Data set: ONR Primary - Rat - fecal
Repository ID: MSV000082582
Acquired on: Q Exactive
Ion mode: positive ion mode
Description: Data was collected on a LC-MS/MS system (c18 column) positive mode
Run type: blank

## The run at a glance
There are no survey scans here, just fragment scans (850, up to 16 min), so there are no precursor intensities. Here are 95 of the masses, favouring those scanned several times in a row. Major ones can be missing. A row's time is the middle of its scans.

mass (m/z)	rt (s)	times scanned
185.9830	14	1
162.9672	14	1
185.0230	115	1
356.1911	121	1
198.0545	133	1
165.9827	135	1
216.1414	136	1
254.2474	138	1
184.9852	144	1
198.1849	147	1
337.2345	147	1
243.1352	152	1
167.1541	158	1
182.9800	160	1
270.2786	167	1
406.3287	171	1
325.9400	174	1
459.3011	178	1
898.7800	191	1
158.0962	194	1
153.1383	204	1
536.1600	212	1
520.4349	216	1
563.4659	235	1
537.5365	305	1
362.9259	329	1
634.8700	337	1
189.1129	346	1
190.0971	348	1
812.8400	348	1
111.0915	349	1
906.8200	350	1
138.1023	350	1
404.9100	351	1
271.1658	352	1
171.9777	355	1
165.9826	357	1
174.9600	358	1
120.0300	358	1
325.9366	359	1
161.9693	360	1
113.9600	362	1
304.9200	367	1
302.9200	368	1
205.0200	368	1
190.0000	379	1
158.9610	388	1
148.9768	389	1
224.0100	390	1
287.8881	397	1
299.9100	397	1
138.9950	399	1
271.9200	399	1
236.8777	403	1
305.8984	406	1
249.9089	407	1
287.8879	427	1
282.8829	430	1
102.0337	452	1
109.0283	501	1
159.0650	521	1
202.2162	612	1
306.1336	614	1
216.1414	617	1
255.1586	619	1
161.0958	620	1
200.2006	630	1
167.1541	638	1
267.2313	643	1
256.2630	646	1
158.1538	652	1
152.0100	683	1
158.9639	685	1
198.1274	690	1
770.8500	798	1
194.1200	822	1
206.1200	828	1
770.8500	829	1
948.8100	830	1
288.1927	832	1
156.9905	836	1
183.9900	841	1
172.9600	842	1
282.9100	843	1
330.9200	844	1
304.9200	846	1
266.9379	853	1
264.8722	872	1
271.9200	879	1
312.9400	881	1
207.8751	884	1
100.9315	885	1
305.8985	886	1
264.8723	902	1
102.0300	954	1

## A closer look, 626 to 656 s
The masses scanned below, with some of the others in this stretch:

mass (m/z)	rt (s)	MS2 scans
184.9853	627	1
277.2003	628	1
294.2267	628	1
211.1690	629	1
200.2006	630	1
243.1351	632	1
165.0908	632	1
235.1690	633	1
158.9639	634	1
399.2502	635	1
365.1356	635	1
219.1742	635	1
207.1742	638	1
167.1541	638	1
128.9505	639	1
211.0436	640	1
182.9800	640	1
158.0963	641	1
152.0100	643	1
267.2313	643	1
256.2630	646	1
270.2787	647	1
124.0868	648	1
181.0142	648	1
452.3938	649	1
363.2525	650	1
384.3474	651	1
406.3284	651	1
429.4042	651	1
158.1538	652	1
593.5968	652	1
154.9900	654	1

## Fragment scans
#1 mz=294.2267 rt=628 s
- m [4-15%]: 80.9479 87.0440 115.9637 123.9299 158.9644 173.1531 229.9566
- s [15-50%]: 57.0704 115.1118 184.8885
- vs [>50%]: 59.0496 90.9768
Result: Ion formula probably C14H32NO5+.
Annotated peaks:
- 173.1531 C10H21O2+
- 115.1118 C7H15O+
- 87.0440 C4H7O2+
- 59.0496 C3H7O+
- 57.0704 C4H9+

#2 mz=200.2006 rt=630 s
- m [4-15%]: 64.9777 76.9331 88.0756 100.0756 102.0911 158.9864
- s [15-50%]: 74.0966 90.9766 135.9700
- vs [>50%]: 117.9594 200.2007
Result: Ion C12H26NO+, likely [M+H]+ of C12H25NO; structure open. Some main peaks are unassigned, so the spectrum may be mixed.

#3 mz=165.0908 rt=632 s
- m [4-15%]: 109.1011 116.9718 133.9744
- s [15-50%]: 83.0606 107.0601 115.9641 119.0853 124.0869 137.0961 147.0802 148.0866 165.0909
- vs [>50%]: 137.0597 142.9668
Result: Ion C10H13O2+, likely [M+H]+ of C10H12O2; structure open.

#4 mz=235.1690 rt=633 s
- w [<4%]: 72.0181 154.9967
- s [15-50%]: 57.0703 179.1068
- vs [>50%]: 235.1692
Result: Ion C15H23O2+, likely [M+H]+ of C15H22O2; structure open.
Structure candidates for C15H22O2 [M+H]+, most likely first:
- 3,5-Ditert-butyl-4-hydroxybenzaldehyde, CC(C)(C)c1cc(C=O)cc(C(C)(C)C)c1O, p=26%
- butan-2-yl 4-tert-butylbenzoate, CCC(C)OC(=O)c1ccc(C(C)(C)C)cc1, p=7%
- 3,5-Di-tert-butylsalicylaldehyde, CC(C)(C)c1cc(C=O)c(O)c(C(C)(C)C)c1, p=7%
- 2-methylpropyl 4-butylbenzoate, CCCCc1ccc(C(=O)OCC(C)C)cc1, p=4%
- not listed, p=56%
Annotated peaks:
- 235.1692 precursor
- 179.1068 C11H15O2+ loss of C4H8
- 57.0703 C4H9+

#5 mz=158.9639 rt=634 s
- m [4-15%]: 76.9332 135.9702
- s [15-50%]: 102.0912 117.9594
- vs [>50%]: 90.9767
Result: Reads as salt cluster ion.

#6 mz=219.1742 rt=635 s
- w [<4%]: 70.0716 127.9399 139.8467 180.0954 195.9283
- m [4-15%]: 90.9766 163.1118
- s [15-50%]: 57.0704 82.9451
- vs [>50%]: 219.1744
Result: Ion formula C15H23O+; adduct and structure open. This scan alone may not settle the call.

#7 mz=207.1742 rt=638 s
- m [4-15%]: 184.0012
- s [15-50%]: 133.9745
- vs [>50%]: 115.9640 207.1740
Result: Ion formula probably C14H23O+. The call may need more than this one scan. Some main peaks are unassigned, so the spectrum may be mixed.

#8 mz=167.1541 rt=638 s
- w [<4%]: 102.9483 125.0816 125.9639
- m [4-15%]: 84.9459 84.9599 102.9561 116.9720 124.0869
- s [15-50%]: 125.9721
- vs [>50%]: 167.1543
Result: Unknown.

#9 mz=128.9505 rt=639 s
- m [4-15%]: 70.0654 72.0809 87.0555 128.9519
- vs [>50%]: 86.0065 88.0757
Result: No annotation.

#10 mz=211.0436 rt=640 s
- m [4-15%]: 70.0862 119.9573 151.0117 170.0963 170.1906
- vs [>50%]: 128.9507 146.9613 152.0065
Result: Reads as inorganic or metal-containing ion.

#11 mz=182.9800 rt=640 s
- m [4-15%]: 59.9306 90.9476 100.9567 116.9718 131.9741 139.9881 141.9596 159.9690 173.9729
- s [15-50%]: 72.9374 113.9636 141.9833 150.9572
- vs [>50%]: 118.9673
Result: Reads as inorganic or metal-containing ion.

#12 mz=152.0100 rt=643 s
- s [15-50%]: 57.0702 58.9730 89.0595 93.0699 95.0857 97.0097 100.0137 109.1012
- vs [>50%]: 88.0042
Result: Not annotated.

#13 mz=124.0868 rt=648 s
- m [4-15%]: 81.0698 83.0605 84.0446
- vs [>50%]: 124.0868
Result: Ion formula C6H10N3+; adduct and structure open.

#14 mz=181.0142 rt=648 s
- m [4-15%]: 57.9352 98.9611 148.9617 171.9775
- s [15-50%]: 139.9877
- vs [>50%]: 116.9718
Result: Reads as inorganic or metal-containing ion.

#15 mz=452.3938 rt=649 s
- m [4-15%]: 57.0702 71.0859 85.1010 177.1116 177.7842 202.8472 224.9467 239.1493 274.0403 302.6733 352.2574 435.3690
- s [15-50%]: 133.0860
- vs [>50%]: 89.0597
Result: [M+NH4]+ of C24H50O6; a weak lead is CCCCCCCCCCCCCCOCCOCCOCCOCCOCCO or something close to it. Likely class: Organooxygen compounds.
Structure candidates for C24H50O6 [M+NH4]+, most likely first:
- CCCCCCCCCCCCCCOCCOCCOCCOCCOCCO, p=34%
- not listed, p=66%
Annotated peaks:
- 435.3690 C24H51O6+ loss of NH3
- 239.1493 C10H23O6+
- 85.1010 C6H13+
- 71.0859 C5H11+
- 57.0702 C4H9+

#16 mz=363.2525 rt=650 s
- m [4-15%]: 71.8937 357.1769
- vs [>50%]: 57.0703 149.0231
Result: Ion C22H35O4+, likely [M+H]+ of C22H34O4; structure open. Likely class: Benzene and substituted derivatives.
Structure candidates for C22H34O4 [M+H]+, most likely first:
- Diisoheptyl phthalate, CC(C)CCCCOC(=O)c1ccccc1C(=O)OCCCCC(C)C, p=26%
- Diheptyl phthalate, CCCCCCCOC(=O)c1ccccc1C(=O)OCCCCCCC, p=15%
- not listed, p=59%
Annotated peaks:
- 149.0231 C8H5O3+
- 57.0703 C4H9+

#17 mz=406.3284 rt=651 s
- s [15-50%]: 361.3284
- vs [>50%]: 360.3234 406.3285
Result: Ion formula probably C23H45NNaO3+. This scan alone may not settle the call.
Structure candidates for C23H45NO3 [M+Na]+, most likely first:
- 11-(dodecanoylamino)undecanoic acid, CCCCCCCCCCCC(=O)NCCCCCCCCCCC(=O)O, p=4%
- Serinolamide A, CCCCCCCCCCCCCC=CCCC(=O)N(C)C(CO)COC, p=4%
- not listed, p=92%
Annotated peaks:
- 406.3285 precursor
- 360.3234 C22H43NNaO+ loss of CH2O2

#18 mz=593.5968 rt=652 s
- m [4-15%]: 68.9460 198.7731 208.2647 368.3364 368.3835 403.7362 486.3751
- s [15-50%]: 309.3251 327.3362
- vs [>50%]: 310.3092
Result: Ion formula probably C38H77N2O2+. The call may need more than this one scan.
Structure candidates for C38H76N2O2 [M+H]+, most likely first:
- CCCCCCCCCCCCCCCCCC(=O)NCCNC(=O)CCCCCCCCCCCCCCCCC, p=39%
- not listed, p=61%
Annotated peaks:
- 327.3362 C20H43N2O+
- 310.3092 C20H40NO+

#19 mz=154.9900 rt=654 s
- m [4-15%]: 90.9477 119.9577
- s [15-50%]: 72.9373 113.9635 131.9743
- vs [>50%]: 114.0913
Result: Likely iron adduct ion: FeC4H7N2O+.

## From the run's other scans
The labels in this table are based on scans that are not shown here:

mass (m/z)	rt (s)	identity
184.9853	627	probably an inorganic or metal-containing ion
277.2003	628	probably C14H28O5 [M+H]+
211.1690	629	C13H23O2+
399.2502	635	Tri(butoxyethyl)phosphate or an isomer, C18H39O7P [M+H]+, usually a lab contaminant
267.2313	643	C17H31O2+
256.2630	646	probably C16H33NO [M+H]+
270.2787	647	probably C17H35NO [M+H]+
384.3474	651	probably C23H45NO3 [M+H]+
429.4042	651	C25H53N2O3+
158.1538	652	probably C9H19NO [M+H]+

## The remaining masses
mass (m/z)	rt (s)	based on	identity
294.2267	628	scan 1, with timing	probably [M+NH4]+ of the molecule that gives 277.2003 (C14H28O5)
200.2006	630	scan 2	probably C12H25NO [M+H]+ (the spectrum may be mixed)
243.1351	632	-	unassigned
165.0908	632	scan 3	probably C10H12O2 [M+H]+
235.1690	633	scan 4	probably C15H22O2 [M+H]+
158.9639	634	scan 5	probably a salt cluster ion
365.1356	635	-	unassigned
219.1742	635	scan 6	probably C15H23O+
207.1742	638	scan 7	tentatively C14H23O+ (the spectrum may be mixed)
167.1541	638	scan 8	unassigned
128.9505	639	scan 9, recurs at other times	unassigned (perhaps background, or a peak's tail)
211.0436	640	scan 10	probably an inorganic or metal-containing ion
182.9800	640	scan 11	probably an inorganic or metal-containing ion
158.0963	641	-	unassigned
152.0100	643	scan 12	unassigned
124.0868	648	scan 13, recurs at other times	probably C6H10N3+ (perhaps background, or a peak's tail)
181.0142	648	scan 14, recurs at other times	probably an inorganic or metal-containing ion (perhaps background, or a peak's tail)
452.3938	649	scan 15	tentatively CCCCCCCCCCCCCCOCCOCCOCCOCCOCCO or an isomer, C24H50O6 [M+NH4]+, usually a lab contaminant
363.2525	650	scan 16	probably C22H34O4 [M+H]+
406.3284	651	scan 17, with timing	probably [M+Na]+ of the molecule that gives 384.3474 (C23H45NO3)
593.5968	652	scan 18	tentatively C38H77N2O2+
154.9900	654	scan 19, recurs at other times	probably an iron adduct ion (perhaps background, or a peak's tail)

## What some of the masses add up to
- At 628 s, 2 masses probably come from one molecule, C14H28O5: 277.2003 [M+H]+ and 294.2267 [M+NH4]+.
- At 651 s, 2 masses probably come from one molecule, C23H45NO3: 384.3474 [M+H]+ and 406.3284 [M+Na]+.